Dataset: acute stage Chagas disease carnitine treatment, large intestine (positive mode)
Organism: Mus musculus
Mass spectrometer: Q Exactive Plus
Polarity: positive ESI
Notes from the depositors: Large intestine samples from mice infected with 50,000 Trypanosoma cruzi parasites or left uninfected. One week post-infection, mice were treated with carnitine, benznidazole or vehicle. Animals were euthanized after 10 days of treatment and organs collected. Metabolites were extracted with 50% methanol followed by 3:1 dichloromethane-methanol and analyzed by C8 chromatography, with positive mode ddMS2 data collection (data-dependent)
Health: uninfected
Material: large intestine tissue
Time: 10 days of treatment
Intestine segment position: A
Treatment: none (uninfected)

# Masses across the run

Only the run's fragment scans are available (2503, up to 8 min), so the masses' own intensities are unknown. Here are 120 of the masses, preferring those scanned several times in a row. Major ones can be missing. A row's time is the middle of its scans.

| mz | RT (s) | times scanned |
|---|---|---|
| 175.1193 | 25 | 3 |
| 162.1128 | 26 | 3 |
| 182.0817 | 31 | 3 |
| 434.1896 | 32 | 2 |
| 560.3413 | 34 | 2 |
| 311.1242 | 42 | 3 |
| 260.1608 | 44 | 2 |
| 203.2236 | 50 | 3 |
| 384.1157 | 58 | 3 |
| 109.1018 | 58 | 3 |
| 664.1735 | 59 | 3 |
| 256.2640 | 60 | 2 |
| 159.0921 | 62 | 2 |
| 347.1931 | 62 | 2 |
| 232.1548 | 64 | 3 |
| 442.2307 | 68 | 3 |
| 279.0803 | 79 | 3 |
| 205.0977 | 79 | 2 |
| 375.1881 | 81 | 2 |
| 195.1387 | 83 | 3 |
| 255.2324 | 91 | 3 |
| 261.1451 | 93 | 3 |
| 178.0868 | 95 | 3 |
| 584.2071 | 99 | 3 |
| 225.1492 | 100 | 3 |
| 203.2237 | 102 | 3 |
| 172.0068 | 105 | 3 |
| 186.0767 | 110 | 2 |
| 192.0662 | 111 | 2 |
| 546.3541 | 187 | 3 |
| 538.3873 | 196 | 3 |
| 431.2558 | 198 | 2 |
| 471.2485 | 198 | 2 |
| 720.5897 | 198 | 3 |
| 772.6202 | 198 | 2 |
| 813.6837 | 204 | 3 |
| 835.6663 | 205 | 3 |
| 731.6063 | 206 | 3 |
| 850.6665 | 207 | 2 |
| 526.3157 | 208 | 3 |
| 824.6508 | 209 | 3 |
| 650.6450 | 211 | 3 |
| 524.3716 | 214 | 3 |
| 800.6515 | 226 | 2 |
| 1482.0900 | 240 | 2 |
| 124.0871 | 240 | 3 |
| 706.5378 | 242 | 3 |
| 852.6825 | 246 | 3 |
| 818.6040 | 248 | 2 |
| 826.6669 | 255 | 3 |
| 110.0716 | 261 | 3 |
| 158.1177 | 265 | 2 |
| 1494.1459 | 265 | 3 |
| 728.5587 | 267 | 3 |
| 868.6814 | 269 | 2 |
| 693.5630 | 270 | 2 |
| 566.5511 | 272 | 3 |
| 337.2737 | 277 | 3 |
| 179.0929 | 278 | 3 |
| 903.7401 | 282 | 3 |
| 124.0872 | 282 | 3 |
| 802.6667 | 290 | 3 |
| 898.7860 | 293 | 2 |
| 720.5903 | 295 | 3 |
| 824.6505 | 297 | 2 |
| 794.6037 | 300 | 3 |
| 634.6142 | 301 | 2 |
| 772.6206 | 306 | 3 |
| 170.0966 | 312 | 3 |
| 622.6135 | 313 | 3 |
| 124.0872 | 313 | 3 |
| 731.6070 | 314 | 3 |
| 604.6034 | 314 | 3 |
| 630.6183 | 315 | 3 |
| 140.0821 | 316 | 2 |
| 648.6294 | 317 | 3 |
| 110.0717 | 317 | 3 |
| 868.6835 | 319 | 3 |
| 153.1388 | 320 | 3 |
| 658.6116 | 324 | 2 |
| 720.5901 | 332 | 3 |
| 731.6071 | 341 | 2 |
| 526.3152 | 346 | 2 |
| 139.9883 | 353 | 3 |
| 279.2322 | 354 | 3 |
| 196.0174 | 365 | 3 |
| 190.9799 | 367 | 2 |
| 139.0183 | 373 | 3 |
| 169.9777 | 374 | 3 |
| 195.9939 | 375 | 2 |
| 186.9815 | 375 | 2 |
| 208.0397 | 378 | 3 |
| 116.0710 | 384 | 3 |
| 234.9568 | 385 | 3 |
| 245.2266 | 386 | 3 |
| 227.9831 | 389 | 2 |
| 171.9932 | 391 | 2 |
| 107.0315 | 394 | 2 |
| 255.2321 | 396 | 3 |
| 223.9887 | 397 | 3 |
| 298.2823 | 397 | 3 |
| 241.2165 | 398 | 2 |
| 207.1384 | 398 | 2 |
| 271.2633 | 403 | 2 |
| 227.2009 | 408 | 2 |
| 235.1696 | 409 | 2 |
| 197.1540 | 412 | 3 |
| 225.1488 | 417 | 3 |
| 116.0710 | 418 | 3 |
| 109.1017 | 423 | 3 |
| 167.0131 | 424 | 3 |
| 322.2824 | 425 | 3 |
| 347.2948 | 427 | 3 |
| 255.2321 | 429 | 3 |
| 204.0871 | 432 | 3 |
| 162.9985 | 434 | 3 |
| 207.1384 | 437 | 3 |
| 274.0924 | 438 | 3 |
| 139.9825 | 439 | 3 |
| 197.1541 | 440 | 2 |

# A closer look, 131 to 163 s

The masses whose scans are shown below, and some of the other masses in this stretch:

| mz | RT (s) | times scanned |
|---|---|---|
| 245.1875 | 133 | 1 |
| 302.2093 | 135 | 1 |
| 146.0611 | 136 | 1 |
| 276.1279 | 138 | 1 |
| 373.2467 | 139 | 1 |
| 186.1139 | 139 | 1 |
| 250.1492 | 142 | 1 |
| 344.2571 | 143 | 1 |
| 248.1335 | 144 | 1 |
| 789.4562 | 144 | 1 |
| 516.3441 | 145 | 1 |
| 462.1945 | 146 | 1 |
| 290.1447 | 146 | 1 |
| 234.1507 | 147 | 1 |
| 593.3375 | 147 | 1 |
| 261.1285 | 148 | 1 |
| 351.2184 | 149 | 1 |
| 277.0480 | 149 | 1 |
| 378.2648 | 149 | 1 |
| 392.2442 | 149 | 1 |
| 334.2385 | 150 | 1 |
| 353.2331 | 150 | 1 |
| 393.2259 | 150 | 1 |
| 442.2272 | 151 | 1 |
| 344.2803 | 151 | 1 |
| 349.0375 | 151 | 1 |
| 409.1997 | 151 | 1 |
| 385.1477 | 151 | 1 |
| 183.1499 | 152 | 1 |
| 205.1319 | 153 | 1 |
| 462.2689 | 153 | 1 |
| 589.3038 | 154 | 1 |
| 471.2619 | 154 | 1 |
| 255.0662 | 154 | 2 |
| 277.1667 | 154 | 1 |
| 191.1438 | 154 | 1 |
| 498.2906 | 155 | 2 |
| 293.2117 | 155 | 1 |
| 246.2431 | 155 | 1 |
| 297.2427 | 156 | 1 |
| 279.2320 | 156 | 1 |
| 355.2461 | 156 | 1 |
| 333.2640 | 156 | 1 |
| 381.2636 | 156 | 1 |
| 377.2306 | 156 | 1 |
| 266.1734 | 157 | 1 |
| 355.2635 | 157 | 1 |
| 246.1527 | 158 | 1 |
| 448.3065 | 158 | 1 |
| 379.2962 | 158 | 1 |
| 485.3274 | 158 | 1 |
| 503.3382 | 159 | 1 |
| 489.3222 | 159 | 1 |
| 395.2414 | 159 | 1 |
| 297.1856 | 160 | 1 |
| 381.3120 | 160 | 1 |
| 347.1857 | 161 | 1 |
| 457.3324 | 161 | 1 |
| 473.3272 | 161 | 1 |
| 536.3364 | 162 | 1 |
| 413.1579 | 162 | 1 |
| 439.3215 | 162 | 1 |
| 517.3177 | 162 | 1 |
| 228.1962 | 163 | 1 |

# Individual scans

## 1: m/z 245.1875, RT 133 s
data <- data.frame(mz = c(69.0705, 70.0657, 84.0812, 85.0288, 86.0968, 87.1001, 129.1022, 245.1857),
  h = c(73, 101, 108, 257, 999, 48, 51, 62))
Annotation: Formula C12H24N2O3, ion [M+H]+. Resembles Leucylleucine (C(CC(C)C)(NC(=O)C(N)CC(C)C)C(=O)O) but not peak for peak; possibly an isomer. Could also be H-Leu-Ile-OH (CCC(C)C(NC(=O)C(N)CC(C)C)C(=O)O). (Organic acids and derivatives > Carboxylic acids and derivatives).
Assigned peaks: m/z 70.0657 C4H8N+ loss of C8H17NO3; m/z 84.0812 C5H10N+ loss of C7H15NO3; m/z 86.0968 C5H12N+ loss of C7H13NO3; m/z 129.1022 C6H13N2O+ loss of C6H12O2; m/z 245.1857 C12H25N2O3+ (precursor)

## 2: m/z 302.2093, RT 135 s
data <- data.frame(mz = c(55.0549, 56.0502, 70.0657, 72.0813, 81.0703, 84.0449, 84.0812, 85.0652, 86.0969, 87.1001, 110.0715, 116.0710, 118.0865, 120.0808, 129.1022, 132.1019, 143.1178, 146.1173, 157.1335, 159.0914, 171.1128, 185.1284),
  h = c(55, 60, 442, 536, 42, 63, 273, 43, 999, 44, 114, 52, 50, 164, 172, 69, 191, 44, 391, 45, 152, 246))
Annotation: Ion C14H28N3O4+, likely [M+H]+ of C14H27N3O4; structure open.
Assigned peaks: m/z 55.0549 C4H7+; m/z 56.0502 C3H6N+; m/z 70.0657 C4H8N+; m/z 72.0813 C4H10N+; m/z 81.0703 C6H9+; m/z 84.0449 C4H6NO+; m/z 84.0812 C5H10N+; m/z 85.0652 C5H9O+; m/z 86.0969 C5H12N+; m/z 110.0715 C5H8N3+ loss of C9H20O4; m/z 116.0710 C5H10NO2+ loss of C9H18N2O2; m/z 118.0865 C5H12NO2+ loss of C9H16N2O2; m/z 120.0808 C8H10N+; m/z 129.1022 C6H13N2O+ loss of C8H15NO3; m/z 132.1019 C6H14NO2+ loss of C8H14N2O2; m/z 143.1178 C7H15N2O+ loss of C7H13NO3; m/z 146.1173 C7H16NO2+ loss of C7H12N2O2; m/z 157.1335 C8H17N2O+ loss of C6H11NO3; m/z 159.0914 C10H11N2+; m/z 171.1128 C8H15N2O2+ loss of C6H13NO2; m/z 185.1284 C9H17N2O2+ loss of C5H11NO2
Candidates for C14H27N3O4 [M+H]+, with the chance of each: 0.08 Ala-Ile-Val, CCC(C)C(NC(=O)C(C)N)C(=O)NC(C(=O)O)C(C)C; 0.07 Ala-Val-Ile, CCC(C)C(NC(=O)C(NC(=O)C(C)N)C(C)C)C(=O)O; 0.85 none of these

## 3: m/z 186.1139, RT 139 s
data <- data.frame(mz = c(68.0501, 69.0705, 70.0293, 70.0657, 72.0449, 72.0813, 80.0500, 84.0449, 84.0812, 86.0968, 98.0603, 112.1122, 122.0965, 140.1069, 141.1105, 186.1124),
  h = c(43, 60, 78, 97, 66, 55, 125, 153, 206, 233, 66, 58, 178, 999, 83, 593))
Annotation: Ion formula C9H16NO3+; adduct and structure open. Likely class: Carboxylic acids and derivatives.
Assigned peaks: m/z 68.0501 C4H6N+ loss of C5H10O3; m/z 69.0705 C5H9+ loss of C4H7NO3; m/z 70.0293 C3H4NO+ loss of C6H12O2; m/z 70.0657 C4H8N+ loss of C5H8O3; m/z 72.0449 C3H6NO+ loss of C6H10O2; m/z 72.0813 C4H10N+ loss of C5H6O3; m/z 80.0500 C5H6N+ loss of C4H10O3; m/z 84.0449 C4H6NO+ loss of C5H10O2; m/z 84.0812 C5H10N+ loss of C4H6O3; m/z 86.0968 C5H12N+ loss of C4H4O3; m/z 98.0603 C5H8NO+ loss of C4H8O2; m/z 112.1122 C7H14N+ loss of C2H2O3; m/z 122.0965 C8H12N+ loss of CH2O2 + H2O; m/z 140.1069 C8H14NO+ loss of CH2O2; m/z 186.1124 C9H16NO3+ (precursor)

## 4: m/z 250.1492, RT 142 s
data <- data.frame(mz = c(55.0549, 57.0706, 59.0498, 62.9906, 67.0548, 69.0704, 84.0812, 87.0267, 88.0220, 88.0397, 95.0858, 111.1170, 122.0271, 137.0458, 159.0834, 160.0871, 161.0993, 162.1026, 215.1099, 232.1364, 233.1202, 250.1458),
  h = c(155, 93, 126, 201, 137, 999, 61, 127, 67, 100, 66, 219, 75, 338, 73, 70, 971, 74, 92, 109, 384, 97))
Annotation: Ion C11H24NO3S+, likely [M+H]+ of C11H23NO3S; structure open. Likely class: Carboxylic acids and derivatives.
Assigned peaks: m/z 55.0549 C4H7+ loss of C7H17NO3S; m/z 57.0706 C4H9+ loss of C7H15NO3S; m/z 59.0498 C3H7O+ loss of C8H17NO2S; m/z 62.9906 CH3OS+ loss of C10H21NO2; m/z 67.0548 C5H7+; m/z 69.0704 C5H9+ loss of C6H15NO3S; m/z 84.0812 C5H10N+ loss of C6H14O3S; m/z 87.0267 C4H7S+ loss of C7H17NO3; m/z 88.0220 C3H6NS+ loss of C8H18O3; m/z 88.0397 C3H6NO2+ loss of C8H18OS; m/z 95.0858 C7H11+; m/z 111.1170 C8H15+ loss of C3H9NO3S; m/z 122.0271 C3H8NO2S+ loss of C8H16O; m/z 159.0834 C8H15OS+ loss of C3H9NO2; m/z 161.0993 C8H17OS+ loss of C3H7NO2; m/z 215.1099 C11H19O2S+ loss of H2O + NH3; m/z 232.1364 C11H22NO2S+ loss of H2O; m/z 233.1202 C11H21O3S+ loss of NH3; m/z 250.1458 C11H24NO3S+ (precursor)
Candidates for C11H23NO3S [M+H]+, with the chance of each: 0.12 2-amino-3-(8-hydroxyoctylsulfanyl)propanoic acid, NC(CSCCCCCCCCO)C(=O)O; 0.05 CCCCCC(O)CCSCC(N)C(=O)O (in silico); 0.03 CCCCCCC(O)CSCC(N)C(=O)O (in silico); 0.80 none of these

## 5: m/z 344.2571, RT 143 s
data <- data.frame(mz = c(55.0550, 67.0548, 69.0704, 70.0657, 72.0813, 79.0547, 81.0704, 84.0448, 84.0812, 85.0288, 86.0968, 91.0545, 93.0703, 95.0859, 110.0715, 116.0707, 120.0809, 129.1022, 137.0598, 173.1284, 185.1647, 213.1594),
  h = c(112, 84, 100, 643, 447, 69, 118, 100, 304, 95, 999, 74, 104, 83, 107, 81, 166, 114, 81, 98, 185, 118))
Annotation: Ion C17H34N3O4+, likely [M+H]+ of C17H33N3O4; structure open.
Assigned peaks: m/z 55.0550 C4H7+; m/z 67.0548 C5H7+; m/z 69.0704 C5H9+; m/z 70.0657 C4H8N+; m/z 72.0813 C4H10N+; m/z 79.0547 C6H7+; m/z 81.0704 C6H9+; m/z 84.0448 C4H6NO+; m/z 84.0812 C5H10N+; m/z 85.0288 C4H5O2+; m/z 86.0968 C5H12N+; m/z 91.0545 C7H7+; m/z 93.0703 C7H9+; m/z 95.0859 C7H11+; m/z 110.0715 C5H8N3+; m/z 116.0707 C5H10NO2+; m/z 120.0809 C8H10N+; m/z 129.1022 C6H13N2O+; m/z 137.0598 C8H9O2+; m/z 173.1284 C8H17N2O2+ loss of C9H17NO2; m/z 185.1647 C10H21N2O+ loss of C7H13NO3; m/z 213.1594 C11H21N2O2+ loss of C6H13NO2

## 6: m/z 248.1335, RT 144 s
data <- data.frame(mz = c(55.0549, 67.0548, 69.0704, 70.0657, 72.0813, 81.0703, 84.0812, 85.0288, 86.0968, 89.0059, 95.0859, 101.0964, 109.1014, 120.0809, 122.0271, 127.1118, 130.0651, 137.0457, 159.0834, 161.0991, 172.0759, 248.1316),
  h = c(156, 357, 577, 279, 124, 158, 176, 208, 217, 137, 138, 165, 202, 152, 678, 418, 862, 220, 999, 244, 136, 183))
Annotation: Ion C11H22NO3S+, likely [M+H]+ of C11H21NO3S; structure open. Likely class: Carboxylic acids and derivatives.
Assigned peaks: m/z 55.0549 C4H7+ loss of C7H15NO3S; m/z 67.0548 C5H7+ loss of C6H15NO3S; m/z 69.0704 C5H9+ loss of C6H13NO3S; m/z 70.0657 C4H8N+ loss of C7H14O3S; m/z 72.0813 C4H10N+ loss of C7H12O3S; m/z 81.0703 C6H9+ loss of C5H13NO3S; m/z 84.0812 C5H10N+ loss of C6H12O3S; m/z 85.0288 C4H5O2+ loss of C7H17NOS; m/z 86.0968 C5H12N+ loss of C6H10O3S; m/z 89.0059 C3H5OS+ loss of C8H17NO2; m/z 95.0859 C7H11+ loss of C4H11NO3S; m/z 101.0964 C6H13O+ loss of C5H9NO2S; m/z 109.1014 C8H13+ loss of C3H9NO3S; m/z 120.0809 C8H10N+; m/z 122.0271 C3H8NO2S+ loss of C8H14O; m/z 127.1118 C8H15O+ loss of C3H7NO2S; m/z 130.0651 C9H8N+; m/z 159.0834 C8H15OS+ loss of C3H7NO2; m/z 161.0991 C8H17OS+ loss of C3H5NO2; m/z 248.1316 C11H22NO3S+ (precursor)
Candidates for C11H21NO3S [M+H]+, with the chance of each: 0.10 CCCCCC(CC=O)SCC(N)C(=O)O (in silico); 0.06 CCCCCC(O)C=CSCC(N)C(=O)O (in silico); 0.84 none of these

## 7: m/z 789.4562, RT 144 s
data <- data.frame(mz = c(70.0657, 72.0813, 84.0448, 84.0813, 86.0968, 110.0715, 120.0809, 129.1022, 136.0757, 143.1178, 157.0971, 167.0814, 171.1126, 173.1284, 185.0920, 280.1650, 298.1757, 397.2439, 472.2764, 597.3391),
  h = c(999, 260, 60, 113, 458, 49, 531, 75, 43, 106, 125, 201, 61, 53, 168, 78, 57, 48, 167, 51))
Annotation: Ion C38H61N8O10+, likely [M+H]+ of C38H60N8O10; structure open. Likely class: Polypeptides.
Assigned peaks: m/z 70.0657 C4H8N+; m/z 72.0813 C4H10N+; m/z 84.0448 C4H6NO+; m/z 84.0813 C5H10N+; m/z 86.0968 C5H12N+; m/z 110.0715 C5H8N3+; m/z 120.0809 C8H10N+; m/z 129.1022 C6H13N2O+; m/z 136.0757 C8H10NO+; m/z 143.1178 C7H15N2O+; m/z 157.0971 C7H13N2O2+; m/z 167.0814 C8H11N2O2+; m/z 171.1126 C8H15N2O2+; m/z 173.1284 C8H17N2O2+; m/z 185.0920 C8H13N2O3+; m/z 472.2764 C21H38N5O7+

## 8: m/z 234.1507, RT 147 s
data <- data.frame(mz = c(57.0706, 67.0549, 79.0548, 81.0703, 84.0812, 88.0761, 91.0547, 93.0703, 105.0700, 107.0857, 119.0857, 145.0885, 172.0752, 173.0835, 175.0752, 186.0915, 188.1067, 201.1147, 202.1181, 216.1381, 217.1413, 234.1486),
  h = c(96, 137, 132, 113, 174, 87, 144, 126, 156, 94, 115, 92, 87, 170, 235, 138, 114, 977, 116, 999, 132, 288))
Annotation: Ion formula C14H20NO2+; adduct and structure open.
Assigned peaks: m/z 57.0706 C4H9+ loss of C10H11NO2; m/z 67.0549 C5H7+ loss of C9H13NO2; m/z 79.0548 C6H7+ loss of C8H13NO2; m/z 81.0703 C6H9+ loss of C8H11NO2; m/z 84.0812 C5H10N+ loss of C9H10O2; m/z 88.0761 C4H10NO+ loss of C10H10O; m/z 91.0547 C7H7+ loss of C7H13NO2; m/z 93.0703 C7H9+ loss of C7H11NO2; m/z 105.0700 C8H9+ loss of C6H11NO2; m/z 107.0857 C8H11+ loss of C6H9NO2; m/z 119.0857 C9H11+ loss of C5H9NO2; m/z 172.0752 C11H10NO+; m/z 173.0835 C11H11NO+•; m/z 175.0752 C11H11O2+ loss of C3H9N; m/z 186.0915 C12H12NO+; m/z 188.1067 C12H14NO+ loss of C2H6O; m/z 201.1147 C13H15NO+•; m/z 216.1381 C14H18NO+ loss of H2O; m/z 234.1486 C14H20NO2+ (precursor)

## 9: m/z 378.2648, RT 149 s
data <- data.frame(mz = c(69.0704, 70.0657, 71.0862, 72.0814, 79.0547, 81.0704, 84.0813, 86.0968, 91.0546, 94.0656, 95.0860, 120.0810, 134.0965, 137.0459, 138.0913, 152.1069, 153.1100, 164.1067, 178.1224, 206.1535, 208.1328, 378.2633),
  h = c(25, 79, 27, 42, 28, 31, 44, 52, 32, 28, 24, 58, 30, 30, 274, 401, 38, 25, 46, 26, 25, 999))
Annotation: Formula only (level 4): ion C22H36NO4+; adduct uncertain.
Assigned peaks: m/z 69.0704 C5H9+; m/z 70.0657 C4H8N+; m/z 71.0862 C5H11+; m/z 72.0814 C4H10N+; m/z 79.0547 C6H7+; m/z 81.0704 C6H9+; m/z 84.0813 C5H10N+; m/z 86.0968 C5H12N+; m/z 91.0546 C7H7+; m/z 94.0656 C6H8N+; m/z 95.0860 C7H11+; m/z 120.0810 C8H10N+; m/z 134.0965 C9H12N+; m/z 138.0913 C8H12NO+; m/z 152.1069 C9H14NO+; m/z 164.1067 C10H14NO+; m/z 178.1224 C11H16NO+; m/z 206.1535 C13H20NO+ loss of C9H16O3; m/z 208.1328 C12H18NO2+ loss of C10H18O2; m/z 378.2633 C22H36NO4+ (precursor)

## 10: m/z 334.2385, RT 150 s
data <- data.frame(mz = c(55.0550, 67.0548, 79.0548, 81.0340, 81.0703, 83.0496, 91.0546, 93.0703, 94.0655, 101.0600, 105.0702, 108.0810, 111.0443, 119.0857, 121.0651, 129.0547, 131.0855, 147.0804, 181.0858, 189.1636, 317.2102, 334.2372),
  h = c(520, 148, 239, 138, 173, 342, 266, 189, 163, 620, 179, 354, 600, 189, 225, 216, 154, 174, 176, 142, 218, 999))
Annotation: Ion formula probably C20H32NO3+.
Assigned peaks: m/z 55.0550 C4H7+; m/z 67.0548 C5H7+; m/z 79.0548 C6H7+; m/z 81.0340 C5H5O+; m/z 81.0703 C6H9+; m/z 83.0496 C5H7O+; m/z 91.0546 C7H7+; m/z 93.0703 C7H9+; m/z 94.0655 C6H8N+; m/z 101.0600 C5H9O2+; m/z 105.0702 C8H9+; m/z 108.0810 C7H10N+; m/z 111.0443 C6H7O2+; m/z 119.0857 C9H11+; m/z 121.0651 C8H9O+; m/z 129.0547 C6H9O3+; m/z 131.0855 C10H11+; m/z 147.0804 C10H11O+ loss of C10H21NO2; m/z 181.0858 C10H13O3+ loss of C10H19N; m/z 189.1636 C14H21+ loss of C6H11NO3; m/z 317.2102 C20H29O3+ loss of NH3; m/z 334.2372 C20H32NO3+ (precursor)

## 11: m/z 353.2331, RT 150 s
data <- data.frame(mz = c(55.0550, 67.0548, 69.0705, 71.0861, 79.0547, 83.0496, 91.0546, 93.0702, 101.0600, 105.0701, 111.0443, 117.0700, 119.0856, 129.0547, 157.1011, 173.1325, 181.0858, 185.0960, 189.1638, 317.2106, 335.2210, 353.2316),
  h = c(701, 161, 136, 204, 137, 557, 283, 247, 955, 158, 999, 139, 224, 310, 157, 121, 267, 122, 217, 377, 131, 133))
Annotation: Ion formula C20H33O5+; adduct and structure open.
Assigned peaks: m/z 55.0550 C4H7+; m/z 67.0548 C5H7+; m/z 69.0705 C5H9+; m/z 71.0861 C5H11+; m/z 79.0547 C6H7+; m/z 83.0496 C5H7O+; m/z 91.0546 C7H7+; m/z 93.0702 C7H9+; m/z 101.0600 C5H9O2+; m/z 105.0701 C8H9+; m/z 111.0443 C6H7O2+; m/z 117.0700 C9H9+; m/z 119.0856 C9H11+; m/z 129.0547 C6H9O3+; m/z 157.1011 C12H13+; m/z 173.1325 C13H17+ loss of C7H16O5; m/z 181.0858 C10H13O3+ loss of C10H20O2; m/z 185.0960 C13H13O+; m/z 189.1638 C14H21+ loss of C6H12O5; m/z 317.2106 C20H29O3+ loss of 2 H2O; m/z 335.2210 C20H31O4+ loss of H2O; m/z 353.2316 C20H33O5+ (precursor)

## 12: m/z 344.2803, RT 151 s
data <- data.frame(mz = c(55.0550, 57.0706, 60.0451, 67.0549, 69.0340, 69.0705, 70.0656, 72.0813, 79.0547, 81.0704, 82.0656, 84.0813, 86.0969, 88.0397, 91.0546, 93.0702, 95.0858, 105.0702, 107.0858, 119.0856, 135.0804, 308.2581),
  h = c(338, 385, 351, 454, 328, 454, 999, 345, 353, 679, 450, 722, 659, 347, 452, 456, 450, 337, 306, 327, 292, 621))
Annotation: Ion formula probably C19H38NO4+.
Assigned peaks: m/z 55.0550 C4H7+; m/z 57.0706 C4H9+; m/z 67.0549 C5H7+; m/z 69.0340 C4H5O+; m/z 69.0705 C5H9+; m/z 79.0547 C6H7+; m/z 81.0704 C6H9+; m/z 91.0546 C7H7+; m/z 93.0702 C7H9+; m/z 95.0858 C7H11+; m/z 105.0702 C8H9+; m/z 107.0858 C8H11+; m/z 119.0856 C9H11+; m/z 135.0804 C9H11O+; m/z 308.2581 C19H34NO2+ loss of 2 H2O

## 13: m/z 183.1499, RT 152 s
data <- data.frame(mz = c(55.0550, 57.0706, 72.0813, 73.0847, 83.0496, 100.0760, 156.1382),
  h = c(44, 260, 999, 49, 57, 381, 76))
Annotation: Ion formula C10H19N2O+; adduct and structure open.
Assigned peaks: m/z 55.0550 C4H7+ loss of C6H12N2O; m/z 57.0706 C4H9+ loss of C6H10N2O; m/z 72.0813 C4H10N+ loss of C6H9NO; m/z 83.0496 C5H7O+ loss of C5H12N2; m/z 100.0760 C5H10NO+ loss of C5H9N; m/z 156.1382 C9H18NO+ loss of HCN

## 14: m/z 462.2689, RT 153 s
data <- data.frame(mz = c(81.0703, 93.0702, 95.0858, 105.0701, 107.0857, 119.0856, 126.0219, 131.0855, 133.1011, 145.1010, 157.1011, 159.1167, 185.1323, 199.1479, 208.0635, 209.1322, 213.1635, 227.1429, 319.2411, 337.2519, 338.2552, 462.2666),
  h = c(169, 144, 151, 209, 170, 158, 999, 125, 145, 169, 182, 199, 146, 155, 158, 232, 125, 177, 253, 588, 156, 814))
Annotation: Level 3: related to the [M+H-2H2O]+ ion of Taurocholic acid, CC(CCC(=O)NCCS(=O)(=O)O)C1CCC2C3C(O)CC4CC(O)CCC4(C)C3CC(O)C12C, with -H2O (-18.0106 Da). Ion formula C26H40NO4S+. The formula is firmer than the structure.
Assigned peaks: m/z 81.0703 C6H9+; m/z 93.0702 C7H9+; m/z 95.0858 C7H11+; m/z 105.0701 C8H9+; m/z 107.0857 C8H11+; m/z 119.0856 C9H11+; m/z 126.0219 C2H8NO3S+; m/z 131.0855 C10H11+; m/z 133.1011 C10H13+; m/z 145.1010 C11H13+; m/z 157.1011 C12H13+; m/z 159.1167 C12H15+; m/z 185.1323 C14H17+; m/z 199.1479 C15H19+; m/z 208.0635 C7H14NO4S+; m/z 209.1322 C16H17+; m/z 213.1635 C16H21+; m/z 319.2411 C24H31+; m/z 337.2519 C24H33O+ loss of C2H7NO3S; m/z 462.2666 C26H40NO4S+ (precursor)

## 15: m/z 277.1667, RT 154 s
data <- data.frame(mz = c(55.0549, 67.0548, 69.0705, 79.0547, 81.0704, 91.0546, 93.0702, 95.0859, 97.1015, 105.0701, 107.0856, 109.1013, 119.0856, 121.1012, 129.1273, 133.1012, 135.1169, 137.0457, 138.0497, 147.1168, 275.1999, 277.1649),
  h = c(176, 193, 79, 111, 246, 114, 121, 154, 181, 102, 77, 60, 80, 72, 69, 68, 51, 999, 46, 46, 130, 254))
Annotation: By mass alone: 135.1169 C10H15+, 133.1012 C10H13+, 121.1012 C9H13+, 119.0856 C9H11+, 109.1013 C8H13+, 107.0856 C8H11+, 105.0701 C8H9+, 97.1015 C7H13+, 95.0859 C7H11+, 93.0702 C7H9+, 91.0546 C7H7+, 81.0704 C6H9+, 79.0547 C6H7+, 69.0705 C5H9+, 67.0548 C5H7+, 55.0549 C4H7+. Candidate ion formulas, none certain: C14H21N4O2+, score 0.19. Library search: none.

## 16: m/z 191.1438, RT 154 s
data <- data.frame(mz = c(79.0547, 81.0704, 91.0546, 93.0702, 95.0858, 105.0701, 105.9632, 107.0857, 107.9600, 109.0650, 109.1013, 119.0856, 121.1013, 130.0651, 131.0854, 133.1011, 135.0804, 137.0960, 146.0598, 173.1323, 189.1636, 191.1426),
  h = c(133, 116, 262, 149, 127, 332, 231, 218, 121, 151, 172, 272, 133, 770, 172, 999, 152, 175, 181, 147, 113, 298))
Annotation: Ion formula C13H19O+; adduct and structure open.
Assigned peaks: m/z 79.0547 C6H7+ loss of C7H12O; m/z 81.0704 C6H9+ loss of C7H10O; m/z 91.0546 C7H7+ loss of C6H12O; m/z 93.0702 C7H9+ loss of C6H10O; m/z 95.0858 C7H11+ loss of C6H8O; m/z 105.0701 C8H9+ loss of C5H10O; m/z 107.0857 C8H11+ loss of C5H8O; m/z 109.0650 C7H9O+ loss of C6H10; m/z 109.1013 C8H13+ loss of C5H6O; m/z 119.0856 C9H11+ loss of C4H8O; m/z 121.1013 C9H13+ loss of C4H6O; m/z 131.0854 C10H11+ loss of C3H8O; m/z 133.1011 C10H13+ loss of C3H6O; m/z 135.0804 C9H11O+ loss of C4H8; m/z 137.0960 C9H13O+ loss of C4H6; m/z 173.1323 C13H17+ loss of H2O; m/z 191.1426 C13H19O+ (precursor)

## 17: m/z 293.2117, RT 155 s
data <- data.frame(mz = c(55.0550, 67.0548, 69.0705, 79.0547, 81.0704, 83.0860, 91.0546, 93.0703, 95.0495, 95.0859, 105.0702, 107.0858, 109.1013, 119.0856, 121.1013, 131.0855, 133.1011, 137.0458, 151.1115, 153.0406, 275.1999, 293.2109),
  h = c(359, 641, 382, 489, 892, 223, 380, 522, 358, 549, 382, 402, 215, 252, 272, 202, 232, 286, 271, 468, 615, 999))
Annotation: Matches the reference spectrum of FA 18:3;O2: C18H30O4, ion [M+H-H2O]+. Belongs to fatty acid.
Assigned peaks: m/z 55.0550 C4H7+; m/z 67.0548 C5H7+; m/z 69.0705 C5H9+; m/z 79.0547 C6H7+; m/z 81.0704 C6H9+; m/z 83.0860 C6H11+; m/z 91.0546 C7H7+; m/z 93.0703 C7H9+; m/z 95.0495 C6H7O+ loss of C12H22O2; m/z 95.0859 C7H11+ loss of C11H18O3; m/z 105.0702 C8H9+ loss of C10H20O3; m/z 107.0858 C8H11+ loss of C10H18O3; m/z 109.1013 C8H13+ loss of C10H16O3; m/z 119.0856 C9H11+ loss of C9H18O3; m/z 121.1013 C9H13+ loss of C9H16O3; m/z 131.0855 C10H11+ loss of C8H18O3; m/z 133.1011 C10H13+ loss of C8H16O3; m/z 151.1115 C10H15O+ loss of C8H14O2; m/z 275.1999 C18H27O2+ loss of H2O; m/z 293.2109 C18H29O3+ (precursor)

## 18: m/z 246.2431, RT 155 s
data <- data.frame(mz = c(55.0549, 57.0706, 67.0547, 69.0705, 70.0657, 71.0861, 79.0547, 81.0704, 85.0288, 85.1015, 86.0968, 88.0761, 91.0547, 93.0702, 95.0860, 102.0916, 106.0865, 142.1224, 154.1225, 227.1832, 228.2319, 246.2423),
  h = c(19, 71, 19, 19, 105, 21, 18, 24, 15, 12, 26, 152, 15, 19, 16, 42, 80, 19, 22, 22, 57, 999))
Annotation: Ion formula C14H32NO2+; adduct and structure open. Likely class: Fatty Acyls.
Assigned peaks: m/z 55.0549 C4H7+; m/z 57.0706 C4H9+ loss of C10H23NO2; m/z 67.0547 C5H7+; m/z 69.0705 C5H9+; m/z 71.0861 C5H11+ loss of C9H21NO2; m/z 79.0547 C6H7+; m/z 81.0704 C6H9+; m/z 85.1015 C6H13+ loss of C8H19NO2; m/z 93.0702 C7H9+; m/z 95.0860 C7H11+; m/z 228.2319 C14H30NO+ loss of H2O; m/z 246.2423 C14H32NO2+ (precursor)

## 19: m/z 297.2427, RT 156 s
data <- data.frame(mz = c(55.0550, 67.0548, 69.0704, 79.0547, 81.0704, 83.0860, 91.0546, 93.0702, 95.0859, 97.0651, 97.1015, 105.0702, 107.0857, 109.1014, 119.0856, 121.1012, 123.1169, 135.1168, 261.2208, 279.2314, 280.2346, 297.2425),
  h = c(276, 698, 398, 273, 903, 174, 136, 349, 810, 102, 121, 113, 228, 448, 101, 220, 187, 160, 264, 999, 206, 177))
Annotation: A weak lead: FA 18:1;O2, C18H34O4, [M+H-H2O]+.
Assigned peaks: m/z 55.0550 C4H7+; m/z 67.0548 C5H7+; m/z 69.0704 C5H9+; m/z 79.0547 C6H7+; m/z 81.0704 C6H9+; m/z 83.0860 C6H11+; m/z 91.0546 C7H7+; m/z 93.0702 C7H9+; m/z 95.0859 C7H11+; m/z 97.0651 C6H9O+; m/z 97.1015 C7H13+; m/z 105.0702 C8H9+; m/z 107.0857 C8H11+ loss of C10H22O3; m/z 109.1014 C8H13+ loss of C10H20O3; m/z 119.0856 C9H11+; m/z 121.1012 C9H13+ loss of C9H20O3; m/z 123.1169 C9H15+ loss of C9H18O3; m/z 135.1168 C10H15+ loss of C8H18O3; m/z 261.2208 C18H29O+ loss of 2 H2O; m/z 279.2314 C18H31O2+ loss of H2O; m/z 297.2425 C18H33O3+ (precursor)

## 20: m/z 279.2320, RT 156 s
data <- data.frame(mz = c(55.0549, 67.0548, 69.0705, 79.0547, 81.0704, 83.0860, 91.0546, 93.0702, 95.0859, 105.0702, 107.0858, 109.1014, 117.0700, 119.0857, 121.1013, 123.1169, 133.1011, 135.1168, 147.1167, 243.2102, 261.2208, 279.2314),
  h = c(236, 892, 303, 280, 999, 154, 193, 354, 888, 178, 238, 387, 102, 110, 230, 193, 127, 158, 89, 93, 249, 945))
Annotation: Elutes with scan 19, and the two masses fit one molecule, C18H34O4, as [M+H-H2O]+ there and [M+H-2H2O]+ here. The ion is then C18H31O2+.
Assigned peaks: m/z 55.0549 C4H7+; m/z 67.0548 C5H7+; m/z 69.0705 C5H9+; m/z 79.0547 C6H7+; m/z 81.0704 C6H9+ loss of C12H22O2; m/z 83.0860 C6H11+ loss of C12H20O2; m/z 91.0546 C7H7+ loss of C11H24O2; m/z 93.0702 C7H9+ loss of C11H22O2; m/z 95.0859 C7H11+ loss of C11H20O2; m/z 105.0702 C8H9+ loss of C10H22O2; m/z 107.0858 C8H11+ loss of C10H20O2; m/z 109.1014 C8H13+ loss of C10H18O2; m/z 117.0700 C9H9+; m/z 119.0857 C9H11+ loss of C9H20O2; m/z 121.1013 C9H13+ loss of C9H18O2; m/z 123.1169 C9H15+ loss of C9H16O2; m/z 133.1011 C10H13+ loss of C8H18O2; m/z 135.1168 C10H15+ loss of C8H16O2; m/z 147.1167 C11H15+ loss of C7H16O2; m/z 243.2102 C18H27+ loss of 2 H2O; m/z 261.2208 C18H29O+ loss of H2O; m/z 279.2314 C18H31O2+ (precursor)

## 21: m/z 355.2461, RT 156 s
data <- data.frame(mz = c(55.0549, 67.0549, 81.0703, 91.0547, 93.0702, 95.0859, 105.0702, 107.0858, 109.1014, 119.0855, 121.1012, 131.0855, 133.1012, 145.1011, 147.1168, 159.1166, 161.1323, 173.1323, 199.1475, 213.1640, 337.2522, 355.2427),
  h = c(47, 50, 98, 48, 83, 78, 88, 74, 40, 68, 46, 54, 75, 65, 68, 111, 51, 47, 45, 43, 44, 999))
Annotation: C20H34O5, [M+H]+: CC1CCC2(CO)C(C(=O)O)=CCCC2C1(C)CCC(CO)CCO or an isomer (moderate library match).
Assigned peaks: m/z 55.0549 C4H7+; m/z 67.0549 C5H7+; m/z 81.0703 C6H9+; m/z 91.0547 C7H7+; m/z 93.0702 C7H9+; m/z 95.0859 C7H11+; m/z 105.0702 C8H9+; m/z 107.0858 C8H11+; m/z 109.1014 C8H13+; m/z 119.0855 C9H11+; m/z 121.1012 C9H13+; m/z 131.0855 C10H11+; m/z 133.1012 C10H13+; m/z 145.1011 C11H13+; m/z 147.1168 C11H15+; m/z 159.1166 C12H15+; m/z 161.1323 C12H17+ loss of C8H18O5; m/z 173.1323 C13H17+

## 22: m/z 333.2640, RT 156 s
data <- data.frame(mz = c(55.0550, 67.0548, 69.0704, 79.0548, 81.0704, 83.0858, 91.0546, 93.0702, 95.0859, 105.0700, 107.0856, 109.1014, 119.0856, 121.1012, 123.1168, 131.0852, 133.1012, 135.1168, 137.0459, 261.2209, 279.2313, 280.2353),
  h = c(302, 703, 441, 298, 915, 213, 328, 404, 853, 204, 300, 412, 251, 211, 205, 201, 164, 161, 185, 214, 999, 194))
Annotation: Ion C18H37O5+, likely [M+H]+ of C18H36O5; structure open. Likely class: Fatty Acyls.
Assigned peaks: m/z 55.0550 C4H7+; m/z 67.0548 C5H7+; m/z 69.0704 C5H9+; m/z 79.0548 C6H7+; m/z 81.0704 C6H9+; m/z 83.0858 C6H11+; m/z 91.0546 C7H7+; m/z 93.0702 C7H9+; m/z 95.0859 C7H11+; m/z 105.0700 C8H9+; m/z 107.0856 C8H11+; m/z 109.1014 C8H13+; m/z 119.0856 C9H11+; m/z 121.1012 C9H13+; m/z 123.1168 C9H15+; m/z 131.0852 C10H11+; m/z 133.1012 C10H13+; m/z 135.1168 C10H15+; m/z 261.2209 C18H29O+; m/z 279.2313 C18H31O2+ loss of 3 H2O
Candidates for C18H36O5 [M+H]+, with the chance of each: 0.05 CCCCCC(O)C(O)CC(O)CCCCCCCCC(=O)O (in silico); 0.04 9,10,13-trihydroxystearic acid, CCCCCC(O)CCC(O)C(O)CCCCCCCC(=O)O; 0.03 9,12,13-trihydroxyoctadecanoic acid, CCCCCC(O)C(O)CCC(O)CCCCCCCC(=O)O (in silico); 0.88 none of these

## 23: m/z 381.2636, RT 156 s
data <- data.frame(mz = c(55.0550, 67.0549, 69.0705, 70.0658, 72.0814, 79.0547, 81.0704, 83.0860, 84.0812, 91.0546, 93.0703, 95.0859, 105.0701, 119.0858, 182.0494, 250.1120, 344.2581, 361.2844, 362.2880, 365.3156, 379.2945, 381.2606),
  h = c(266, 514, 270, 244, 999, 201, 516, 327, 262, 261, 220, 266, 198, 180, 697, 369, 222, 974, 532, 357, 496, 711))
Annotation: By mass alone: 119.0858 C9H11+, 105.0701 C8H9+, 95.0859 C7H11+, 93.0703 C7H9+, 91.0546 C7H7+, 84.0812 C5H10N+, 83.0860 C6H11+, 81.0704 C6H9+, 79.0547 C6H7+, 72.0814 C4H10N+, 70.0658 C4H8N+, 69.0705 C5H9+, 67.0549 C5H7+, 55.0550 C4H7+. No confident formula. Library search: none.

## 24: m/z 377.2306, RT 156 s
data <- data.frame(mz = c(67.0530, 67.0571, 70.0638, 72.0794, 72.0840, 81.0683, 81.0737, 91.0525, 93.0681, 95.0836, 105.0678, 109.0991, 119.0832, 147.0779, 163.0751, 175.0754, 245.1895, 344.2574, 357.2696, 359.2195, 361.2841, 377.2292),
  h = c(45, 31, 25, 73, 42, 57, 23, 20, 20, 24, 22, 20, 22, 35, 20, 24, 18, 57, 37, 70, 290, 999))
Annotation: Ion C20H34NaO5+, likely [M+Na]+ of C20H34O5; structure open.

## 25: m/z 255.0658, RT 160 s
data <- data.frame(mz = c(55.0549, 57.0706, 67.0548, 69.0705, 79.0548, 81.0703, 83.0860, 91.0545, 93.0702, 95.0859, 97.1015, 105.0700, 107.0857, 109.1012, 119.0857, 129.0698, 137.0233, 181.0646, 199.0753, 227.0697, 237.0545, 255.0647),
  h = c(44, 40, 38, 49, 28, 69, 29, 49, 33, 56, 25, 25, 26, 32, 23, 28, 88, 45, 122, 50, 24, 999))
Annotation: The ion is best explained as C15H11O4+.
Assigned peaks: m/z 91.0545 C7H7+ loss of C8H4O4; m/z 137.0233 C7H5O3+ loss of C8H6O; m/z 181.0646 C13H9O+ loss of C2H2O3; m/z 199.0753 C13H11O2+ loss of C2O2; m/z 227.0697 C14H11O3+ loss of CO; m/z 237.0545 C15H9O3+ loss of H2O; m/z 255.0647 C15H11O4+ (precursor)

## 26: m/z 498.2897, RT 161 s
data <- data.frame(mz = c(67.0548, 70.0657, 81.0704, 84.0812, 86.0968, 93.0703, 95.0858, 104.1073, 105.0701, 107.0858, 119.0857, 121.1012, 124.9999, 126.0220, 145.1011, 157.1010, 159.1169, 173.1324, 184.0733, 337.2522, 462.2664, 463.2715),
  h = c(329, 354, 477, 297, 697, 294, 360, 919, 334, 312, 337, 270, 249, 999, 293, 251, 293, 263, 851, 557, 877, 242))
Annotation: Best formula C26H43NO6S as [M+H]+; not identified further.
Assigned peaks: m/z 67.0548 C5H7+; m/z 70.0657 C4H8N+; m/z 81.0704 C6H9+; m/z 84.0812 C5H10N+; m/z 86.0968 C5H12N+; m/z 93.0703 C7H9+; m/z 95.0858 C7H11+; m/z 104.1073 C5H14NO+; m/z 105.0701 C8H9+; m/z 107.0858 C8H11+; m/z 119.0857 C9H11+; m/z 121.1012 C9H13+; m/z 126.0220 C2H8NO3S+; m/z 145.1011 C11H13+; m/z 157.1010 C12H13+; m/z 159.1169 C12H15+; m/z 173.1324 C13H17+; m/z 337.2522 C24H33O+; m/z 462.2664 C26H40NO4S+ loss of 2 H2O

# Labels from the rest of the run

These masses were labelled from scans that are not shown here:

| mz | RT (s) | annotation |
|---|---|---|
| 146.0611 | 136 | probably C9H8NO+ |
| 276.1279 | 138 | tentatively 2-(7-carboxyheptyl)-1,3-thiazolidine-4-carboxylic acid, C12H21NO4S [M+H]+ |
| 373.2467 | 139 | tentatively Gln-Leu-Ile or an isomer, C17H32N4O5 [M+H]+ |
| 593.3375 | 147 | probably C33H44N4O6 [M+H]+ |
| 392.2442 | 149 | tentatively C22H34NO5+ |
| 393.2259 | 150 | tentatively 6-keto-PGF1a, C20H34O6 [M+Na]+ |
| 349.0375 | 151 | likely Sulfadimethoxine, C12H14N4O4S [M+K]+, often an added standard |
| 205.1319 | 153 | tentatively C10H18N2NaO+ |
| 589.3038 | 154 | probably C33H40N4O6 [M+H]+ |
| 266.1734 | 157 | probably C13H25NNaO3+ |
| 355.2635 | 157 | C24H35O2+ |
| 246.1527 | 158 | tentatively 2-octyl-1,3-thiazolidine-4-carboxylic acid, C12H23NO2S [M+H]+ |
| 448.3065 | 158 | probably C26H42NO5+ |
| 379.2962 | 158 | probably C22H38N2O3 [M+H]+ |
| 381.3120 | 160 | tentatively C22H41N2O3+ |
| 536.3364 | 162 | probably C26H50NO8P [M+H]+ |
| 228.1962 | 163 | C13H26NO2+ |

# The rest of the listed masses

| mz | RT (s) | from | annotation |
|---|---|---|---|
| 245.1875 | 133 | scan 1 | tentatively Leucylleucine or an isomer, C12H24N2O3 [M+H]+ |
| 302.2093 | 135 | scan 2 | probably C14H27N3O4 [M+H]+ |
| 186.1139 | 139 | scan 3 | C9H16NO3+ |
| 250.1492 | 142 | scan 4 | probably C11H23NO3S [M+H]+ |
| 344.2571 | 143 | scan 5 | probably C17H33N3O4 [M+H]+ |
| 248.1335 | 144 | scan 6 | probably C11H21NO3S [M+H]+ |
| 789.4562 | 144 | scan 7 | probably C38H60N8O10 [M+H]+ |
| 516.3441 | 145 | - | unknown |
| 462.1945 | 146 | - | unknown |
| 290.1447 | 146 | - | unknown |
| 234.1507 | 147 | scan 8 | C14H20NO2+ |
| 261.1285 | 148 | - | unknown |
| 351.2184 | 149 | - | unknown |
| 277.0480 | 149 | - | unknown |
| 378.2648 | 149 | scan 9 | C22H36NO4+ |
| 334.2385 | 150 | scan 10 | tentatively C20H32NO3+ |
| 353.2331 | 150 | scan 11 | C20H33O5+ |
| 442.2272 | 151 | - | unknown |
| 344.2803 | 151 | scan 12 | tentatively C19H38NO4+ |
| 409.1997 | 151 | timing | probably [M+K]+ of the molecule that gives 393.2259 (tentatively 6-keto-PGF1a) |
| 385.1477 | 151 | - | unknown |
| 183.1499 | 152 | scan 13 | C10H19N2O+ |
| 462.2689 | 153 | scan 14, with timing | probably [M+H-2H2O]+ of the molecule that gives 498.2906 (C26H43NO6S) |
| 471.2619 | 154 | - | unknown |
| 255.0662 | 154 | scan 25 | C15H11O4+ |
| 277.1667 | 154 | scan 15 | unknown |
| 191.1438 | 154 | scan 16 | C13H19O+ |
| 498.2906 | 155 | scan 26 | probably C26H43NO6S [M+H]+ |
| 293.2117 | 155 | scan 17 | putatively FA 18:3;O2, C18H30O4 [M+H-H2O]+ |
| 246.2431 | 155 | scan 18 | C14H32NO2+ |
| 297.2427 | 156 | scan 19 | tentatively FA 18:1;O2, C18H34O4 [M+H-H2O]+ |
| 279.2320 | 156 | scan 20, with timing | probably [M+H-2H2O]+ of the molecule that gives 297.2427 (tentatively FA 18:1;O2) |
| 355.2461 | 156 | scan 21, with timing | tentatively CC1CCC2(CO)C(C(=O)O)=CCCC2C1(C)CCC(CO)CCO or an isomer, C20H34O5 [M+H]+, though it may just be [M+Na]+ of the molecule that gives 333.2640 (C18H36O5) |
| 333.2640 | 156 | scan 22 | probably C18H36O5 [M+H]+ |
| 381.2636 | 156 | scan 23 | unknown |
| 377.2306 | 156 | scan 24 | probably C20H34O5 [M+Na]+ |
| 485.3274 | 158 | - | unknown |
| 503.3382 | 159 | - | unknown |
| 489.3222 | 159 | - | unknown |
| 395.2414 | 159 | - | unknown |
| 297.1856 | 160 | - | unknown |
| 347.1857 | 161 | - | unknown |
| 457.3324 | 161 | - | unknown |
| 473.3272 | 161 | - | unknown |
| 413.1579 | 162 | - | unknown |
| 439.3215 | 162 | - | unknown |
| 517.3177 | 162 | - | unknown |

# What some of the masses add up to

- At 150 s, 2 masses probably come from one molecule, tentatively 6-keto-PGF1a (C20H34O6): 393.2259 [M+Na]+ and 409.1997 [M+K]+.
- At 155 s, 2 masses probably come from one molecule, C26H43NO6S: 498.2906 [M+H]+ and 462.2689 [M+H-2H2O]+.
- At 156 s, 2 masses probably come from one molecule, tentatively FA 18:1;O2 (C18H34O4): 297.2427 [M+H-H2O]+ and 279.2320 [M+H-2H2O]+.